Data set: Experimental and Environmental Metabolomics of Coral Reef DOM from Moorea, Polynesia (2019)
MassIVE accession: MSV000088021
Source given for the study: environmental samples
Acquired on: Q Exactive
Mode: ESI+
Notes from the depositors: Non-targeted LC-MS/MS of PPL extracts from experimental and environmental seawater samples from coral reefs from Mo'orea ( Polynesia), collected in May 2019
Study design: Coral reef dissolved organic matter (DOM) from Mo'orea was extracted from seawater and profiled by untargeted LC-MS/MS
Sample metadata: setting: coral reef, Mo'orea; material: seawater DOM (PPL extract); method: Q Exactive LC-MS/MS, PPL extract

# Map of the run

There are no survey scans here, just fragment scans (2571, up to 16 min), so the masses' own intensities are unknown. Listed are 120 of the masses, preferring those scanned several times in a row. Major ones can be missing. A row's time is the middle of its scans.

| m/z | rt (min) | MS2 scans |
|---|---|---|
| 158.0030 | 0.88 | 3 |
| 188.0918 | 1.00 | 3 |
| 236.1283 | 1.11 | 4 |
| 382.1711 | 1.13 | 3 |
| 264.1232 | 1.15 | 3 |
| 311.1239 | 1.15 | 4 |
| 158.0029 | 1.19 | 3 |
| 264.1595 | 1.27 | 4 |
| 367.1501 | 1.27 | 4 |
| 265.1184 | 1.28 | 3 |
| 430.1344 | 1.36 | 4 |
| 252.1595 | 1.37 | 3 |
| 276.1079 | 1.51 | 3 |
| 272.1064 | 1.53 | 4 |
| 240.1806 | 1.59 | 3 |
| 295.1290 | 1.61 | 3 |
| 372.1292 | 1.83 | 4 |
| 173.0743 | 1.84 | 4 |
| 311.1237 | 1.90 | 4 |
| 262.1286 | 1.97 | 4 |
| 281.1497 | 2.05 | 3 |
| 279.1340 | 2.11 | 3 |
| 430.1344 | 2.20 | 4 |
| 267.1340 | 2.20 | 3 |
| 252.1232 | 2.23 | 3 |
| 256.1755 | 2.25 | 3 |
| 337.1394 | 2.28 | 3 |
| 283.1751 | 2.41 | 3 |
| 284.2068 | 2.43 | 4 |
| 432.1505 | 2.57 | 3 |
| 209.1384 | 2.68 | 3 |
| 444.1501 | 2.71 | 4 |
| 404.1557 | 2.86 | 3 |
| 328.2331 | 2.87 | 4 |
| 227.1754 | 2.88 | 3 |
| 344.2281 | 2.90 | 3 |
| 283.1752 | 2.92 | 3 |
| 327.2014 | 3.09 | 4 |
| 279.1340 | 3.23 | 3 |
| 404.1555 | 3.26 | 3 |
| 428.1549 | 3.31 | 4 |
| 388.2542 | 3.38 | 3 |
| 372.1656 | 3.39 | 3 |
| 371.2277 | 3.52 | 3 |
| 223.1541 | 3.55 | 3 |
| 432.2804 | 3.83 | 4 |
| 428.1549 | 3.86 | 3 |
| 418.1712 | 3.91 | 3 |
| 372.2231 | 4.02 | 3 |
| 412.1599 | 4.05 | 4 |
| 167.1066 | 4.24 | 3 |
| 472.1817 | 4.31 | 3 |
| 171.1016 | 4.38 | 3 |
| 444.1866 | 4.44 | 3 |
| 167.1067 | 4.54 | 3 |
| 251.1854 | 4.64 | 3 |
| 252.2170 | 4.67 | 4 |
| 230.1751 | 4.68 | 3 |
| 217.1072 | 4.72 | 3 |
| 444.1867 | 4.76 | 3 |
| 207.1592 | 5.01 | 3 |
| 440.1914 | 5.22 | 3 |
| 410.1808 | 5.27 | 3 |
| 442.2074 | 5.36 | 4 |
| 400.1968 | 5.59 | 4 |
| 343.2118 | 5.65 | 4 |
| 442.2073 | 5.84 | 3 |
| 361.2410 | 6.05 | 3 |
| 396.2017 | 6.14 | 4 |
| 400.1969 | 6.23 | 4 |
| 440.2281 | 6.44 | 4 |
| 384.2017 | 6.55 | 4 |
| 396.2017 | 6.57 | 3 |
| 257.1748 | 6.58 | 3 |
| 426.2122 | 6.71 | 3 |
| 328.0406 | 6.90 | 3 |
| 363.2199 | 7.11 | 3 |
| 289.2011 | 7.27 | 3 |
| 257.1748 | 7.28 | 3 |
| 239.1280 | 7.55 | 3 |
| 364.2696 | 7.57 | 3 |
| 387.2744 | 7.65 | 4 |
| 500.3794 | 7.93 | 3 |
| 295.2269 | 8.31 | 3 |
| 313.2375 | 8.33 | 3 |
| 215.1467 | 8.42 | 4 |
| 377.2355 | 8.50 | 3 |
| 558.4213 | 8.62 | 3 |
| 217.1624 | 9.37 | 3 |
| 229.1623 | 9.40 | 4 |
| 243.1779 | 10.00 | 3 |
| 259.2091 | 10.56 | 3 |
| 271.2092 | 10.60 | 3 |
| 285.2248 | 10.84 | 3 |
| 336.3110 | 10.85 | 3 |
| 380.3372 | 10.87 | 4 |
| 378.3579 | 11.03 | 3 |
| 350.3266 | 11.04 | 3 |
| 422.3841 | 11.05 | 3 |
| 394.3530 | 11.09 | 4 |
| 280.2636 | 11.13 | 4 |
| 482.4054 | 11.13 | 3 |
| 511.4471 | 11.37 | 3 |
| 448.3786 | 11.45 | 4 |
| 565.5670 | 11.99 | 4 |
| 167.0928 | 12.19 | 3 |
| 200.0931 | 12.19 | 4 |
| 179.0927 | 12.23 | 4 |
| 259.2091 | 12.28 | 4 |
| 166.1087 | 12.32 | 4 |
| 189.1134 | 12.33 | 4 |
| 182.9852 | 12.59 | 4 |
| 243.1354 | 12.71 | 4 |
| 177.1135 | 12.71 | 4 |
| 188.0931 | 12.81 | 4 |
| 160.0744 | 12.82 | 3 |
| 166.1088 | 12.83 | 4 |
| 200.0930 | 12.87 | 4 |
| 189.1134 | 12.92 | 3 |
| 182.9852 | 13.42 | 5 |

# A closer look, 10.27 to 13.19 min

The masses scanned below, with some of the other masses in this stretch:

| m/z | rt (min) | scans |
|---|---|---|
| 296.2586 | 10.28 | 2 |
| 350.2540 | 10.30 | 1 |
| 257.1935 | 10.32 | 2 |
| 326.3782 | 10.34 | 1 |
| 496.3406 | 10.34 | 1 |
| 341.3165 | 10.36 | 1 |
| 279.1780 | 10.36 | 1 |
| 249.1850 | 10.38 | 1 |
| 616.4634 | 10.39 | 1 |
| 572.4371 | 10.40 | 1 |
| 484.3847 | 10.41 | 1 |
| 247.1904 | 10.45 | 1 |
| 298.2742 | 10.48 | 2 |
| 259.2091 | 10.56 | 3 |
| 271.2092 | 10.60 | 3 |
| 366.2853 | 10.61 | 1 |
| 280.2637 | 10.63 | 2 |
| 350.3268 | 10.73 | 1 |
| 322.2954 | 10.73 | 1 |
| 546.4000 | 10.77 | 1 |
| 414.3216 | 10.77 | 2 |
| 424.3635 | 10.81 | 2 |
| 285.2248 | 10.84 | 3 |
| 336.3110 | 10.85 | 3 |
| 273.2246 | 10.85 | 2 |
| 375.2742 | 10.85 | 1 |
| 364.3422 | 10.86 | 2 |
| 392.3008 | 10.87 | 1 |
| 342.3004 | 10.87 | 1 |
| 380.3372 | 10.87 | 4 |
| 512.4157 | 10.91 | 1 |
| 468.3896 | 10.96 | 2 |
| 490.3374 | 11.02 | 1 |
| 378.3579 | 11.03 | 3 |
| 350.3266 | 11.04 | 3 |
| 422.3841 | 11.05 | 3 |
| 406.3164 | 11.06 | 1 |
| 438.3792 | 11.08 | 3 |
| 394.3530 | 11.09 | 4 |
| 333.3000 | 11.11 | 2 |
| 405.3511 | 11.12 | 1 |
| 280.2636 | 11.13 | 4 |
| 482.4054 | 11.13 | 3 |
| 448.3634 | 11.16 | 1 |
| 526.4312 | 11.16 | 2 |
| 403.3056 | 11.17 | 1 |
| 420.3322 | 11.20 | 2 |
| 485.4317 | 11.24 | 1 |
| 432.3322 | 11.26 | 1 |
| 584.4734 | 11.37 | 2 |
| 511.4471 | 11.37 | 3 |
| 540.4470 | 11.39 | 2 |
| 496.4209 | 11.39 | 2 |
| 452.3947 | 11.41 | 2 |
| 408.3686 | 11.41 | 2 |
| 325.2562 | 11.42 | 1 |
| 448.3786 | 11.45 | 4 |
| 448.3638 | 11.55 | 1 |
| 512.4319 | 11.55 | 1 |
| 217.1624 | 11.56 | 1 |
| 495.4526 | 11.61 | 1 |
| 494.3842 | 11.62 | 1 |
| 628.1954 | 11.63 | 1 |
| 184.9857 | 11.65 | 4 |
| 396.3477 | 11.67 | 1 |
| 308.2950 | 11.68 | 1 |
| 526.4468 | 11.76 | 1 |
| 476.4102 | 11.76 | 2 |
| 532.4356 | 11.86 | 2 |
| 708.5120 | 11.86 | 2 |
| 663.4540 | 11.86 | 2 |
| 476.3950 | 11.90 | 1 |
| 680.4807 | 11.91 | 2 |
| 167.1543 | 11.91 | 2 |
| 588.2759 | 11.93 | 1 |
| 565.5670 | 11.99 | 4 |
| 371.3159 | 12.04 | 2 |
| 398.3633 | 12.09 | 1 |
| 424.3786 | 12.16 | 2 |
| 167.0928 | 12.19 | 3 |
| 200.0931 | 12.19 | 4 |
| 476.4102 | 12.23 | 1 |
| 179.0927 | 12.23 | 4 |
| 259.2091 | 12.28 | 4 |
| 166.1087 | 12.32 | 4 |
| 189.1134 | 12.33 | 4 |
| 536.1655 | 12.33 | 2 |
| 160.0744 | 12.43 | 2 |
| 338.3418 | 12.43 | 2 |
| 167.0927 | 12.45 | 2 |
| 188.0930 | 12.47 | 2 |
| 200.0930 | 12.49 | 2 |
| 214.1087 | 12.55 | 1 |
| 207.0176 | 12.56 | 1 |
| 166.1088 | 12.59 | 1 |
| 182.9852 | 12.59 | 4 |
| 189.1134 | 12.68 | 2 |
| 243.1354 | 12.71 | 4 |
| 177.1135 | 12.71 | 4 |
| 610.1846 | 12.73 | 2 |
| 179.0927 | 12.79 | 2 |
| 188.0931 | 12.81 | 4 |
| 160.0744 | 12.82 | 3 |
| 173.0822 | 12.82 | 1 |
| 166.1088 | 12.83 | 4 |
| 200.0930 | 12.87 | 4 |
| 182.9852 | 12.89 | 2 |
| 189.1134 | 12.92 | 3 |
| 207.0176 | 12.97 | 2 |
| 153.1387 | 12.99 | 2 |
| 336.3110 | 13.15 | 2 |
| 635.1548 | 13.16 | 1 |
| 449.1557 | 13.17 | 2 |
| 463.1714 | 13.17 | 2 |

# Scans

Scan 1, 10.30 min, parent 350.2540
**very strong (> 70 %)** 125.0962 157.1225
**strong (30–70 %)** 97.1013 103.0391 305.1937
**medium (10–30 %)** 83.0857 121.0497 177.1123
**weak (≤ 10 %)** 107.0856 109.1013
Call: Ion C17H36NO6+, likely [M+NH4]+ of C17H32O6; structure open.
Peak assignments: 177.1123: C8H17O4+ | 157.1225: C9H17O2+ | 125.0962: C8H13O+ | 121.0497: C4H9O4+ | 109.1013: C8H13+ | 107.0856: C8H11+ | 103.0391: C4H7O3+ | 97.1013: C7H13+ | 83.0857: C6H11+

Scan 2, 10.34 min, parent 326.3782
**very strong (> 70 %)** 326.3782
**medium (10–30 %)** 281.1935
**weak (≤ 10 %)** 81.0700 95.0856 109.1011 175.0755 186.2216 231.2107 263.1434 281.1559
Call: Best ion formula, uncertain: C22H48N+.

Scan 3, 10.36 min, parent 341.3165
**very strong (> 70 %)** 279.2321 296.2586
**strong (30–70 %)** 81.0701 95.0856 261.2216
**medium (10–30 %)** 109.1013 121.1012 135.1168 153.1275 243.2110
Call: Best ion formula, uncertain: C20H41N2O2+. Another ion of the same compound would help confirm this.
Peak assignments: 296.2586: C18H34NO2+ | 153.1275: C10H17O+ | 135.1168: C10H15+ | 121.1012: C9H13+ | 109.1013: C8H13+ | 95.0856: C7H11+ | 81.0701: C6H9+

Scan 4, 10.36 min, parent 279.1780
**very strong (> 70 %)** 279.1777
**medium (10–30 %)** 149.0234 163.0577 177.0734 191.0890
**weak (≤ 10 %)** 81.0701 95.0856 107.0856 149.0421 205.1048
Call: Best ion formula, uncertain: C17H27OS+.
Peak assignments: 279.1777: C17H27OS+ (precursor) | 205.1048: C13H17S+ | 191.0890: C12H15S+ | 177.0734: C11H13S+ | 163.0577: C10H11S+ | 149.0421: C9H9S+ | 107.0856: C8H11+ | 95.0856: C7H11+ | 81.0701: C6H9+

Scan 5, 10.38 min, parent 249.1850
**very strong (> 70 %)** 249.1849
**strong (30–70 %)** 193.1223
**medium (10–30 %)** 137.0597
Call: Likely 3',5'-Bis(tert-butyl)-4'-hydroxyacetophenone, CC(=O)c1cc(C(C)(C)C)c(O)c(C(C)(C)C)c1 (C16H24O2, [M+H]+).
Peak assignments: 249.1849: C16H25O2+ (precursor) | 193.1223: C12H17O2+ | 137.0597: C8H9O2+
Structure candidates for C16H24O2 [M+H]+, most likely first: 3',5'-Bis(tert-butyl)-4'-hydroxyacetophenone, CC(=O)c1cc(C(C)(C)C)c(O)c(C(C)(C)C)c1 (86%) | 1-(3,5-dibutyl-4-hydroxyphenyl)ethanone, CCCCc1cc(C(C)=O)cc(CCCC)c1O (4%) | something else (10%)

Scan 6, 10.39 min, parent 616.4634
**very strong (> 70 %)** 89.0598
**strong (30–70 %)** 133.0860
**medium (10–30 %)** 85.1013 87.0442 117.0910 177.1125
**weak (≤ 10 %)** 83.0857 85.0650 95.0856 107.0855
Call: Tentatively CCCCCCCCCCOCCOCCOCCOCCOCCOCCOCCOCCOCCOCCO or a related isomer (C30H62O11, [M+NH4]+). Likely class: Organooxygen compounds.
Peak assignments: 177.1125: C8H17O4+ | 133.0860: C6H13O3+ | 117.0910: C6H13O2+ | 107.0855: C8H11+ | 95.0856: C7H11+ | 89.0598: C4H9O2+ | 87.0442: C4H7O2+ | 85.1013: C6H13+ | 85.0650: C5H9O+ | 83.0857: C6H11+
Structure candidates for C30H62O11 [M+NH4]+, most likely first: CCCCCCCCCCOCCOCCOCCOCCOCCOCCOCCOCCOCCOCCO (35%) | something else (65%)

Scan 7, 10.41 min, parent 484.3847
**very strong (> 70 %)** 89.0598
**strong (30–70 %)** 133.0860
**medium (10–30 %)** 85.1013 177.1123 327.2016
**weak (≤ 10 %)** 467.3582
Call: Tentatively CCCCCCCCCCOCCOCCOCCOCCOCCOCCOCCO or a related isomer (C24H50O8, [M+NH4]+). Likely class: Organooxygen compounds.
Peak assignments: 467.3582: C24H51O8+ | 327.2016: C14H31O8+ | 177.1123: C8H17O4+ | 133.0860: C6H13O3+ | 89.0598: C4H9O2+ | 85.1013: C6H13+

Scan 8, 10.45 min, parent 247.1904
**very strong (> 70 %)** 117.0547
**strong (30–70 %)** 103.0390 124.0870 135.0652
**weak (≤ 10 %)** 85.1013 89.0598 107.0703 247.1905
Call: Ion C13H27O4+, likely [M+H]+ of C13H26O4; structure open.
Peak assignments: 247.1905: C13H27O4+ (precursor) | 135.0652: C5H11O4+ | 117.0547: C5H9O3+ | 107.0703: C4H11O3+ | 103.0390: C4H7O3+ | 89.0598: C4H9O2+ | 85.1013: C6H13+

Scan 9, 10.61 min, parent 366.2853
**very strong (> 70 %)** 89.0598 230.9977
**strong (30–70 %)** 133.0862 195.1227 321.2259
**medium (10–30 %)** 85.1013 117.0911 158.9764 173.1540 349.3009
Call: Best ion formula, uncertain: C18H40NO6+. This scan alone may not settle the call.
Peak assignments: 195.1227: C8H19O5+ | 173.1540: C10H21O2+ | 133.0862: C6H13O3+ | 117.0911: C6H13O2+ | 89.0598: C4H9O2+ | 85.1013: C6H13+

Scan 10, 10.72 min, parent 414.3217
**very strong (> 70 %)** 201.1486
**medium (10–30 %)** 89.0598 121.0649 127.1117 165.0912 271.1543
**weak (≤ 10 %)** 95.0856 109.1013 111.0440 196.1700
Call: The ion is C23H44NO5+.
Peak assignments: 271.1543: C14H23O5+ | 201.1486: C11H21O3+ | 196.1700: C12H22NO+ | 165.0912: C10H13O2+ | 127.1117: C8H15O+ | 121.0649: C8H9O+ | 111.0440: C6H7O2+ | 109.1013: C8H13+ | 95.0856: C7H11+

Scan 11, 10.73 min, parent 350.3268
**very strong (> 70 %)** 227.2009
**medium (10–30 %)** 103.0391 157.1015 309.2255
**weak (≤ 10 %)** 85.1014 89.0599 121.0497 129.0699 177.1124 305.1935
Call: Best ion formula, uncertain: C19H44NO4+. This scan alone may not settle the call. Much of the strong signal is not assigned to this ion.

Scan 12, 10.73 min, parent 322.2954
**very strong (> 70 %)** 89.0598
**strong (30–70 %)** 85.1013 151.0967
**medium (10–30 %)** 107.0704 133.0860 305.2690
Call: Tentatively 2-[2-(2-undecoxyethoxy)ethoxy]ethanol, CCCCCCCCCCCOCCOCCOCCO or a related isomer (C17H36O4, [M+NH4]+). Likely class: Organooxygen compounds.
Peak assignments: 305.2690: C17H37O4+ | 151.0967: C6H15O4+ | 107.0704: C4H11O3+ | 85.1013: C6H13+

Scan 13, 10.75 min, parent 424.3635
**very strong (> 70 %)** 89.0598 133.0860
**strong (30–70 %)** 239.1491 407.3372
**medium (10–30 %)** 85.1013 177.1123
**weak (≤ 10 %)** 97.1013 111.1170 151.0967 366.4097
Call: Likely Laureth-5, CCCCCCCCCCCCOCCOCCOCCOCCOCCO or a close isomer (C22H46O6, [M+NH4]+). Likely class: Organooxygen compounds.
Peak assignments: 407.3372: C22H47O6+ | 239.1491: C10H23O6+ | 151.0967: C6H15O4+ | 111.1170: C8H15+ | 97.1013: C7H13+ | 85.1013: C6H13+

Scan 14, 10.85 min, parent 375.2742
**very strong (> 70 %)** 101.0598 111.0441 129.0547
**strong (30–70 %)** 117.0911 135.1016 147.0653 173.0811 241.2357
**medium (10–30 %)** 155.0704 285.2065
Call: Ion C20H39O6+, likely [M+H]+ of C20H38O6; structure open.
Peak assignments: 285.2065: C16H29O4+ | 173.0811: C8H13O4+ | 155.0704: C8H11O3+ | 147.0653: C6H11O4+ | 135.1016: C6H15O3+ | 129.0547: C6H9O3+ | 117.0911: C6H13O2+ | 111.0441: C6H7O2+ | 101.0598: C5H9O2+

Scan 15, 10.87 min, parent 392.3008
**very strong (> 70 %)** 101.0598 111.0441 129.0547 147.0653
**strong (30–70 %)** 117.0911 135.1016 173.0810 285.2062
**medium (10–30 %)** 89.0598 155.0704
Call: Elutes with scan 14, and the two masses fit one molecule, C20H38O6, as [M+H]+ there and [M+NH4]+ here. That would make the ion C20H42NO6+.
Peak assignments: 173.0810: C8H13O4+ | 155.0704: C8H11O3+ | 147.0653: C6H11O4+ | 135.1016: C6H15O3+ | 129.0547: C6H9O3+ | 117.0911: C6H13O2+ | 111.0441: C6H7O2+ | 101.0598: C5H9O2+ | 89.0598: C4H9O2+

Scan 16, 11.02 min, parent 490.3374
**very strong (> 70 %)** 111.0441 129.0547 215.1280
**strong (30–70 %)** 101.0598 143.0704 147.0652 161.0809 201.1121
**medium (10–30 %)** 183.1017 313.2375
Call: Ion C25H48NO8+, likely [M+NH4]+ of C25H44O8; structure open.
Peak assignments: 313.2375: C18H33O4+ | 215.1280: C11H19O4+ | 201.1121: C10H17O4+ | 183.1017: C10H15O3+ | 161.0809: C7H13O4+ | 147.0652: C6H11O4+ | 143.0704: C7H11O3+ | 129.0547: C6H9O3+ | 111.0441: C6H7O2+ | 101.0598: C5H9O2+

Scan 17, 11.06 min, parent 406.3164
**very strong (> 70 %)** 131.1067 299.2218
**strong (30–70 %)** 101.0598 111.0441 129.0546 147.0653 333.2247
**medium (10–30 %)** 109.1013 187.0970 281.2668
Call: Ion C21H44NO6+, likely [M+NH4]+ of C21H40O6; structure open. Likely class: Fatty Acyls.
Peak assignments: 187.0970: C9H15O4+ | 147.0653: C6H11O4+ | 131.1067: C7H15O2+ | 129.0546: C6H9O3+ | 111.0441: C6H7O2+ | 109.1013: C8H13+ | 101.0598: C5H9O2+

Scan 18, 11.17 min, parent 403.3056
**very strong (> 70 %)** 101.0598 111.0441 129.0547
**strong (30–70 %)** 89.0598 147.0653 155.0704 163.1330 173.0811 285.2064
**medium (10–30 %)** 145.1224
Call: Ion C22H43O6+, likely [M+H]+ of C22H42O6; structure open.
Peak assignments: 285.2064: C16H29O4+ | 173.0811: C8H13O4+ | 163.1330: C8H19O3+ | 155.0704: C8H11O3+ | 147.0653: C6H11O4+ | 145.1224: C8H17O2+ | 129.0547: C6H9O3+ | 111.0441: C6H7O2+ | 101.0598: C5H9O2+
Structure candidates for C22H42O6 [M+H]+, most likely first: CCCCCCCCOC(=O)CCCCC(=O)OCCOCCOCCCC (in silico) (9%) | CCCCOCCOCCOC(=O)CCCCC(=O)OCC(CC)CCCC (4%) | something else (87%)

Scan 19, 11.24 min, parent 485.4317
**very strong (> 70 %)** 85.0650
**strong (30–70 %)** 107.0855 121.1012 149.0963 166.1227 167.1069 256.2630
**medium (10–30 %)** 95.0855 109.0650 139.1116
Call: Best ion formula, uncertain: C28H57N2O4+.
Peak assignments: 256.2630: C16H34NO+ | 167.1069: C10H15O2+ | 166.1227: C10H16NO+ | 149.0963: C10H13O+ | 139.1116: C9H15O+ | 121.1012: C9H13+ | 109.0650: C7H9O+ | 107.0855: C8H11+ | 95.0855: C7H11+ | 85.0650: C5H9O+

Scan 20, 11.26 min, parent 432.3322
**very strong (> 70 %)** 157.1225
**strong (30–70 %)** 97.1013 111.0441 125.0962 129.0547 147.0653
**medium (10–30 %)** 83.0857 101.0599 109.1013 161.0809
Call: Ion C23H46NO6+, likely [M+NH4]+ of C23H42O6; structure open. Likely class: Fatty Acyls.
Peak assignments: 161.0809: C7H13O4+ | 157.1225: C9H17O2+ | 147.0653: C6H11O4+ | 129.0547: C6H9O3+ | 125.0962: C8H13O+ | 111.0441: C6H7O2+ | 109.1013: C8H13+ | 101.0599: C5H9O2+ | 97.1013: C7H13+ | 83.0857: C6H11+

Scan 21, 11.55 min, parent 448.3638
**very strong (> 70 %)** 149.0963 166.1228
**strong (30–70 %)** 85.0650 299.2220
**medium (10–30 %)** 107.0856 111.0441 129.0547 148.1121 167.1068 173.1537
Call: Best ion formula, uncertain: C24H50NO6+. This scan alone may not settle the call.
Peak assignments: 173.1537: C10H21O2+ | 167.1068: C10H15O2+ | 166.1228: C10H16NO+ | 149.0963: C10H13O+ | 129.0547: C6H9O3+ | 111.0441: C6H7O2+ | 107.0856: C8H11+ | 85.0650: C5H9O+

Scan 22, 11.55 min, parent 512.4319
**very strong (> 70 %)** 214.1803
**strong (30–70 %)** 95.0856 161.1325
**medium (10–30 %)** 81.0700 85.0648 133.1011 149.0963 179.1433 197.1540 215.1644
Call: The ion is C30H58NO5+.
Peak assignments: 215.1644: C12H23O3+ | 214.1803: C12H24NO2+ | 197.1540: C12H21O2+ | 179.1433: C12H19O+ | 161.1325: C12H17+ | 149.0963: C10H13O+ | 133.1011: C10H13+ | 95.0856: C7H11+ | 85.0648: C5H9O+ | 81.0700: C6H9+

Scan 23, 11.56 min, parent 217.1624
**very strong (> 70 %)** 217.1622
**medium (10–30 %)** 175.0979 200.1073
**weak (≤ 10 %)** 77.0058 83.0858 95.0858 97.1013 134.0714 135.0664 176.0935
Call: Best ion formula, uncertain: C12H25OS+. This scan alone may not settle the call.

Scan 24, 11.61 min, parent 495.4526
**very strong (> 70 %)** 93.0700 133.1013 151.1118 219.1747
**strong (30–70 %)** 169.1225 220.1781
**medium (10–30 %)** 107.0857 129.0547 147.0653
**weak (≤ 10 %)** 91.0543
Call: Tentative formulas, best first: C30H59N2O3+, score 0.57. Top candidate: [M+H]+ of C30H58N2O3. Assuming C30H59N2O3+: fragments: 219.1747 C15H23O+, 169.1225 C10H17O2+, 151.1118 C10H15O+, 133.1013 C10H13+, 129.0547 C6H9O3+, 107.0857 C8H11+, 93.0700 C7H9+, 91.0543 C7H7+.

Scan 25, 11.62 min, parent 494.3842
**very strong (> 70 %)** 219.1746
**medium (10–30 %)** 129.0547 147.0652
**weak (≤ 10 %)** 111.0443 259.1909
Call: The ion is C29H52NO5+. Likely class: Benzene and substituted derivatives.
Peak assignments: 259.1909: C14H27O4+ | 219.1746: C15H23O+ | 147.0652: C6H11O4+ | 129.0547: C6H9O3+ | 111.0443: C6H7O2+

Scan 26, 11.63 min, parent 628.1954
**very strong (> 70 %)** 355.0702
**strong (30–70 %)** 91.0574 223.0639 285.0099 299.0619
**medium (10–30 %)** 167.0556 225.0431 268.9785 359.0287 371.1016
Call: Likely siloxane background ion.

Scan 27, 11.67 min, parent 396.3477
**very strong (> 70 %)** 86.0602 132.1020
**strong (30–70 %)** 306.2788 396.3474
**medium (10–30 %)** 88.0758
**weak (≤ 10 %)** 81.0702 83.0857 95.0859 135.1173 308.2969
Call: The ion is C24H46NO3+. Likely class: Carboxylic acids and derivatives.
Peak assignments: 396.3474: C24H46NO3+ (precursor) | 306.2788: C20H36NO+ | 135.1173: C10H15+ | 132.1020: C6H14NO2+ | 95.0859: C7H11+ | 88.0758: C4H10NO+ | 86.0602: C4H8NO+ | 83.0857: C6H11+ | 81.0702: C6H9+

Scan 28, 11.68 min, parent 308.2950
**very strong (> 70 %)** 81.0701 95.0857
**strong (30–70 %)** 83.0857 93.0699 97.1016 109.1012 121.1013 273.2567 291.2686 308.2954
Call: Ion C20H38NO+, likely [M+H]+ of C20H37NO; structure open.
Peak assignments: 308.2954: C20H38NO+ (precursor) | 291.2686: C20H35O+ | 121.1013: C9H13+ | 109.1012: C8H13+ | 97.1016: C7H13+ | 95.0857: C7H11+ | 93.0699: C7H9+ | 83.0857: C6H11+ | 81.0701: C6H9+

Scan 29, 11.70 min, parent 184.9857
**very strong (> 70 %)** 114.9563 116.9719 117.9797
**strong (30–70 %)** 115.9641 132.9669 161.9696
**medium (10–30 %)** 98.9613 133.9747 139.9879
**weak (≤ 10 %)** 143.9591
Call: Likely inorganic or metal-containing ion.

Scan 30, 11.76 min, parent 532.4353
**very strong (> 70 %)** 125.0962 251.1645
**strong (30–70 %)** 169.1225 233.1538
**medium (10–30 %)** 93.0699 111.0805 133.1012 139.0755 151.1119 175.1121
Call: Ion C33H58NO4+, likely [M+NH4]+ of C33H54O4; structure open.
Peak assignments: 251.1645: C15H23O3+ | 233.1538: C15H21O2+ | 175.1121: C12H15O+ | 169.1225: C10H17O2+ | 151.1119: C10H15O+ | 139.0755: C8H11O2+ | 133.1012: C10H13+ | 125.0962: C8H13O+ | 111.0805: C7H11O+ | 93.0699: C7H9+

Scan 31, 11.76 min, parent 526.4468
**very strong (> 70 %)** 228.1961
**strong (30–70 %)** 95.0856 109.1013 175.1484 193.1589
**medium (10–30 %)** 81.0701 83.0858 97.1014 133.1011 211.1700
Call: The ion is best explained as C31H60NO5+.
Peak assignments: 228.1961: C13H26NO2+ | 211.1700: C13H23O2+ | 193.1589: C13H21O+ | 175.1484: C13H19+ | 133.1011: C10H13+ | 109.1013: C8H13+ | 97.1014: C7H13+ | 95.0856: C7H11+ | 83.0858: C6H11+ | 81.0701: C6H9+

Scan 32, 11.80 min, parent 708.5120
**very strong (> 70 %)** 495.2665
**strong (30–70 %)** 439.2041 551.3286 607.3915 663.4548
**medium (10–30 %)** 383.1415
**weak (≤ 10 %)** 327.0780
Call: Likely siloxane background ion. This scan alone may not settle the call.

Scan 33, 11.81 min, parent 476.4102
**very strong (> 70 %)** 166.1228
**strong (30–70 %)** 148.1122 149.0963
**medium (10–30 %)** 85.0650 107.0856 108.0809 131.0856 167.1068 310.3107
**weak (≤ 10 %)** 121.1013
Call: Ion C30H54NO3+, likely [M+H]+ of C30H53NO3; structure open.
Peak assignments: 310.3107: C20H40NO+ | 167.1068: C10H15O2+ | 166.1228: C10H16NO+ | 149.0963: C10H13O+ | 148.1122: C10H14N+ | 131.0856: C10H11+ | 121.1013: C9H13+ | 108.0809: C7H10N+ | 107.0856: C8H11+ | 85.0650: C5H9O+

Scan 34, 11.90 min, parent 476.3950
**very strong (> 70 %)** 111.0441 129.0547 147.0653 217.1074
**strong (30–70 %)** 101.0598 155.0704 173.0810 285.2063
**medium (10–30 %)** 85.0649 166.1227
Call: The ion is C26H54NO6+.
Peak assignments: 217.1074: C10H17O5+ | 173.0810: C8H13O4+ | 166.1227: C10H16NO+ | 155.0704: C8H11O3+ | 147.0653: C6H11O4+ | 129.0547: C6H9O3+ | 111.0441: C6H7O2+ | 101.0598: C5H9O2+ | 85.0649: C5H9O+

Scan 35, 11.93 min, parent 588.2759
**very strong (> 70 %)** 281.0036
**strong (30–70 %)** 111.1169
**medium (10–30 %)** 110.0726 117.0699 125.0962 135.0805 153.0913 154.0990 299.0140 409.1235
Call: Fragments with one fitting formula: 153.0913 C9H13O2+, 135.0805 C9H11O+, 125.0962 C8H13O+, 117.0699 C9H9+, 111.1169 C8H15+.

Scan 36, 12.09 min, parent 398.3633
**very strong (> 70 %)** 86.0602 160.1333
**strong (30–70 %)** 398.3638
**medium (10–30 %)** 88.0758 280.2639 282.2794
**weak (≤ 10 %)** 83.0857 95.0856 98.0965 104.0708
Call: The ion is C24H48NO3+.
Peak assignments: 398.3638: C24H48NO3+ (precursor) | 282.2794: C18H36NO+ | 280.2639: C18H34NO+ | 160.1333: C8H18NO2+ | 104.0708: C4H10NO2+ | 98.0965: C6H12N+ | 95.0856: C7H11+ | 88.0758: C4H10NO+ | 86.0602: C4H8NO+ | 83.0857: C6H11+

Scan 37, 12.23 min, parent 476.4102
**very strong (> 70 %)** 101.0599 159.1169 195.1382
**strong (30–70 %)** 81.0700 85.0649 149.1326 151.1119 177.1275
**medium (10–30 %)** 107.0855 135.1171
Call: Best ion formula, uncertain: C30H54NO3+.
Peak assignments: 195.1382: C12H19O2+ | 177.1275: C12H17O+ | 159.1169: C12H15+ | 151.1119: C10H15O+ | 149.1326: C11H17+ | 135.1171: C10H15+ | 107.0855: C8H11+ | 101.0599: C5H9O2+ | 85.0649: C5H9O+ | 81.0700: C6H9+

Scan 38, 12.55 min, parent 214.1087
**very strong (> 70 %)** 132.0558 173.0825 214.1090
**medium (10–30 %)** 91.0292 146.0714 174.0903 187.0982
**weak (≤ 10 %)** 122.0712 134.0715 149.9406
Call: The ion is C11H12N5+.
Peak assignments: 214.1090: C11H12N5+ (precursor) | 187.0982: C10H11N4+ | 174.0903: C9H10N4+• | 173.0825: C9H9N4+ | 146.0714: C8H8N3+ | 134.0715: C7H8N3+ | 132.0558: C7H6N3+ | 122.0712: C6H8N3+ | 91.0292: C5H3N2+

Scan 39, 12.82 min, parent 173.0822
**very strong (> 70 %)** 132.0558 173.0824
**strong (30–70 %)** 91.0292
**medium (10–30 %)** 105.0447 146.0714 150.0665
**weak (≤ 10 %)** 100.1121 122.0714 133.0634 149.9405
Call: The ion is C9H9N4+.
Peak assignments: 173.0824: C9H9N4+ (precursor) | 146.0714: C8H8N3+ | 132.0558: C7H6N3+ | 105.0447: C6H5N2+ | 91.0292: C5H3N2+

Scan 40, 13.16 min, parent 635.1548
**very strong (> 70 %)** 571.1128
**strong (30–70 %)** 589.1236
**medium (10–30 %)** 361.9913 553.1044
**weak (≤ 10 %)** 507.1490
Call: Formula only (level 4): C26H29BrF2N8O4, [M+H]+.
Peak assignments: 589.1236: C25H26BrF2N7O3+• | 571.1128: C25H24BrF2N7O2+• | 553.1044: C25H22BrF2N7O+•

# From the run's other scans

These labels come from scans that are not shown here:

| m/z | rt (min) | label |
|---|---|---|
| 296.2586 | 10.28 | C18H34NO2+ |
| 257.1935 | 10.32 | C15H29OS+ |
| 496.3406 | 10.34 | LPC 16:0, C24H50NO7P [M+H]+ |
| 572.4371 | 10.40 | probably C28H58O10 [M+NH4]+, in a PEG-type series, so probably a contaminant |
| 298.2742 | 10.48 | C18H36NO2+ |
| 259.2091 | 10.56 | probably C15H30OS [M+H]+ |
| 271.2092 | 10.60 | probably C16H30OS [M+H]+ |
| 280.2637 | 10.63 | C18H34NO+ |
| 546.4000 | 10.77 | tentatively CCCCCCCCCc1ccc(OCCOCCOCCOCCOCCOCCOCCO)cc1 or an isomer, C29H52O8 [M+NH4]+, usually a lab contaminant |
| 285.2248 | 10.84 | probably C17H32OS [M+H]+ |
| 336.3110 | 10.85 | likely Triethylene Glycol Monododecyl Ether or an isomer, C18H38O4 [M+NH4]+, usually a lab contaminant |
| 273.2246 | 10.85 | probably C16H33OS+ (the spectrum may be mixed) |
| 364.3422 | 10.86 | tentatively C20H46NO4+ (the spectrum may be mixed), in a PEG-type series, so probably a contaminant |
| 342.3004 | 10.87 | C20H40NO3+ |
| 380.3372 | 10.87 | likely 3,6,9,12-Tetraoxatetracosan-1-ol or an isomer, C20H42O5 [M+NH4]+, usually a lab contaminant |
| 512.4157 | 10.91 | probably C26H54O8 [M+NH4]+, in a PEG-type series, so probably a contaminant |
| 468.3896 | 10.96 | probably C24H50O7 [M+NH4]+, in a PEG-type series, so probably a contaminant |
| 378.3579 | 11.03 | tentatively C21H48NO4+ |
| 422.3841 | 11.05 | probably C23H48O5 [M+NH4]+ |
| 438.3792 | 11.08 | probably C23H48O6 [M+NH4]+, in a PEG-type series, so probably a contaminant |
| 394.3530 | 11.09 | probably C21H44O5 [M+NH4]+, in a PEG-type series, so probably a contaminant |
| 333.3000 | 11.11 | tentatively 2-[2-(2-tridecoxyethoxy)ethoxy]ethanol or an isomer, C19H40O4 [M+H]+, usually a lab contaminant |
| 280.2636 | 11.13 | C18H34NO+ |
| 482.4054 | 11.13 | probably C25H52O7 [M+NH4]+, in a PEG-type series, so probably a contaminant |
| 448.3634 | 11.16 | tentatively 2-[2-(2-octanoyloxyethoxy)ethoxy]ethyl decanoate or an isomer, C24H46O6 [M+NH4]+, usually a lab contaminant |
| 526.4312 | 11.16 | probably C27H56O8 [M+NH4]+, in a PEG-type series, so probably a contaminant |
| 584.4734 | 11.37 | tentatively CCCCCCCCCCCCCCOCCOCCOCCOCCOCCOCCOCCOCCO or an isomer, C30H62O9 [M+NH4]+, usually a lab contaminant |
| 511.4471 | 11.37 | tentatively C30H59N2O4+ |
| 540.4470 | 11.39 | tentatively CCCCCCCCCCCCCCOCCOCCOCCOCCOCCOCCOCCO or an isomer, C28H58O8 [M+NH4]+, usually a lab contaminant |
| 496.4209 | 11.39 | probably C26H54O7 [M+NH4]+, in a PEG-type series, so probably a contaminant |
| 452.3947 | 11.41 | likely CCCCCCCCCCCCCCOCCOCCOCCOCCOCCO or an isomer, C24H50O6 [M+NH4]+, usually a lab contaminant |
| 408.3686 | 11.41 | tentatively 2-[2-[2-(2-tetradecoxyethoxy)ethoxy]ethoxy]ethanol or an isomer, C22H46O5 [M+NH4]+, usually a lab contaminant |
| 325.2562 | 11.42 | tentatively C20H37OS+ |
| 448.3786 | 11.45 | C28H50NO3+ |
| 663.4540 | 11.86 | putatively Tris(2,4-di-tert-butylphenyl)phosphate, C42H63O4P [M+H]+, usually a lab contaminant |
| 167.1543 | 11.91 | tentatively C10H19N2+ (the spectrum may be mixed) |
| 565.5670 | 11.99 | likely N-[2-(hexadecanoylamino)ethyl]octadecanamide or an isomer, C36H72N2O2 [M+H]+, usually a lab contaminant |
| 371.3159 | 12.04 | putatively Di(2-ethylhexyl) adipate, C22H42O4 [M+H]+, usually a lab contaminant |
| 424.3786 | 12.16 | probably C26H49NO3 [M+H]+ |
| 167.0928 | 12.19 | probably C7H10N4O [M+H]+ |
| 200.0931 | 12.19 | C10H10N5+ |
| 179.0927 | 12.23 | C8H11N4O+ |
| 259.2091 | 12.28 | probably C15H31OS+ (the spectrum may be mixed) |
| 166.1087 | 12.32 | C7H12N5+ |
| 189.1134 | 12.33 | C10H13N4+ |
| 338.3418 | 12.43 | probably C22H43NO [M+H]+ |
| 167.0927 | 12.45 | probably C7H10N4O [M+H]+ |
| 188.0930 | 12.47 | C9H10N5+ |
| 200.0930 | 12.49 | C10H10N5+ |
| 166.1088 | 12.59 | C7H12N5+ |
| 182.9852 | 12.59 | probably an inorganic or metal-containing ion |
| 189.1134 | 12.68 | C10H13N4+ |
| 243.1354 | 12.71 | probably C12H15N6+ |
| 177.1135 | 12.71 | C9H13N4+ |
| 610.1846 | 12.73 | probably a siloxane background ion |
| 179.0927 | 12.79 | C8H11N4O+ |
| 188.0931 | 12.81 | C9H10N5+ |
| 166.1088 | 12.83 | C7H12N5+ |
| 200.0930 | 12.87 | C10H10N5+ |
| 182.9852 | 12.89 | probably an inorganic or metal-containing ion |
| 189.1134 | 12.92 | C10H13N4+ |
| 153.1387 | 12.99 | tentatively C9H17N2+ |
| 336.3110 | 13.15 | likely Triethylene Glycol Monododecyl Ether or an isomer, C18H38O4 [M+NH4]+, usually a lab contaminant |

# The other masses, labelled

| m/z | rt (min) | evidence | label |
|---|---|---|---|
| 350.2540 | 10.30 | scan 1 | probably C17H32O6 [M+NH4]+ |
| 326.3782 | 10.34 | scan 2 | tentatively C22H48N+ |
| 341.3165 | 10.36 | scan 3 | tentatively C20H41N2O2+ |
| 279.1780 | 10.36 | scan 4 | tentatively C17H27OS+ |
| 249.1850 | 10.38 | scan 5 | likely 3',5'-Bis(tert-butyl)-4'-hydroxyacetophenone, C16H24O2 [M+H]+, usually a lab contaminant |
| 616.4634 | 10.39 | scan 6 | tentatively CCCCCCCCCCOCCOCCOCCOCCOCCOCCOCCOCCOCCOCCO or an isomer, C30H62O11 [M+NH4]+, usually a lab contaminant |
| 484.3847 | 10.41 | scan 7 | tentatively CCCCCCCCCCOCCOCCOCCOCCOCCOCCOCCO or an isomer, C24H50O8 [M+NH4]+, usually a lab contaminant |
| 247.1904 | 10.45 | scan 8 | probably C13H26O4 [M+H]+ |
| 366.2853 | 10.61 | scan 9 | tentatively C18H40NO6+ |
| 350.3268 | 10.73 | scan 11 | tentatively C19H44NO4+ (the spectrum may be mixed), in a PEG-type series, so probably a contaminant |
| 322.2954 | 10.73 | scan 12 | tentatively 2-[2-(2-undecoxyethoxy)ethoxy]ethanol or an isomer, C17H36O4 [M+NH4]+, usually a lab contaminant |
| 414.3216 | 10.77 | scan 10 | C23H44NO5+, in a PEG-type series, so probably a contaminant |
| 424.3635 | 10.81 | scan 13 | likely Laureth-5 or an isomer, C22H46O6 [M+NH4]+, usually a lab contaminant |
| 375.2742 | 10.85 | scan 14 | probably C20H38O6 [M+H]+ |
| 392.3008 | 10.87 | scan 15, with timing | probably [M+NH4]+ of the molecule that gives 375.2742 (C20H38O6) |
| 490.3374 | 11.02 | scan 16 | probably C25H44O8 [M+NH4]+ |
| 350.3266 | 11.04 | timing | probably [M+NH4]+ of the molecule that gives 333.3000 (tentatively 2-[2-(2-tridecoxyethoxy)ethoxy]ethanol or an isomer), usually a lab contaminant |
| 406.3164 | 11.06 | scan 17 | probably C21H40O6 [M+NH4]+ |
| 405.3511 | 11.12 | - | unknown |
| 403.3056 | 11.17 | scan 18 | probably C22H42O6 [M+H]+ |
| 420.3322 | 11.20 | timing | probably [M+NH4]+ of the molecule that gives 403.3056 (C22H42O6) |
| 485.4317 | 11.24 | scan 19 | tentatively C28H57N2O4+ |
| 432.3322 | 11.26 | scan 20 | probably C23H42O6 [M+NH4]+ |
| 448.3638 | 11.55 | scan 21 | tentatively C24H50NO6+ |
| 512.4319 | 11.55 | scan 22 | C30H58NO5+ |
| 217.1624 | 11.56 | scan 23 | tentatively C12H25OS+ |
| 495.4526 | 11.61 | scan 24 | unknown |
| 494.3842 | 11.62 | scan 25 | C29H52NO5+ |
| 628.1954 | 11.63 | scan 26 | probably a siloxane background ion |
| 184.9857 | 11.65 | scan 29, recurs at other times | probably an inorganic or metal-containing ion (perhaps background, or a peak's tail) |
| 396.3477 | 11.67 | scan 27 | C24H46NO3+ |
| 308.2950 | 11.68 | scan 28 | probably C20H37NO [M+H]+ |
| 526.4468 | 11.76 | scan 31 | C31H60NO5+ |
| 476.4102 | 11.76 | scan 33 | probably C30H53NO3 [M+H]+ |
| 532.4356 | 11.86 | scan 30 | probably C33H54O4 [M+NH4]+ |
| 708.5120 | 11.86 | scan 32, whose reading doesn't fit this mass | unknown |
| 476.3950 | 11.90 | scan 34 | C26H54NO6+ |
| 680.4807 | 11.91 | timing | probably [M+NH4]+ of the molecule that gives 663.4540 (putatively Tris(2,4-di-tert-butylphenyl)phosphate), usually a lab contaminant |
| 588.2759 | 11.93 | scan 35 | unknown |
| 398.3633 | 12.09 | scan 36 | C24H48NO3+ |
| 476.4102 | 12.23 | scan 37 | tentatively C30H54NO3+ |
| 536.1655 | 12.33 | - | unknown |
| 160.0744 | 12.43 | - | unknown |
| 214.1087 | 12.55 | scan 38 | C11H12N5+ |
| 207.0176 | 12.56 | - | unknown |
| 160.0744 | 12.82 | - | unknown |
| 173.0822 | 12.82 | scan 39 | C9H9N4+ |
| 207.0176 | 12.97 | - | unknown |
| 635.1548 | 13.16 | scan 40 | probably C26H29BrF2N8O4 [M+H]+ |
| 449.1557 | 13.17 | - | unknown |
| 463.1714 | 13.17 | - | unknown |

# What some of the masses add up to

- At 10.85 min, 2 masses probably come from one molecule, C20H38O6: 375.2742 [M+H]+ and 392.3008 [M+NH4]+.
- At 11.11 min, 2 masses probably come from one molecule, tentatively 2-[2-(2-tridecoxyethoxy)ethoxy]ethanol or an isomer (C19H40O4), usually a lab contaminant: 333.3000 [M+H]+ and 350.3266 [M+NH4]+.
- At 11.17 min, 2 masses probably come from one molecule, C22H42O6: 403.3056 [M+H]+ and 420.3322 [M+NH4]+.
- At 11.86 min, 2 masses probably come from one molecule, putatively Tris(2,4-di-tert-butylphenyl)phosphate (C42H63O4P), usually a lab contaminant: 663.4540 [M+H]+ and 680.4807 [M+NH4]+.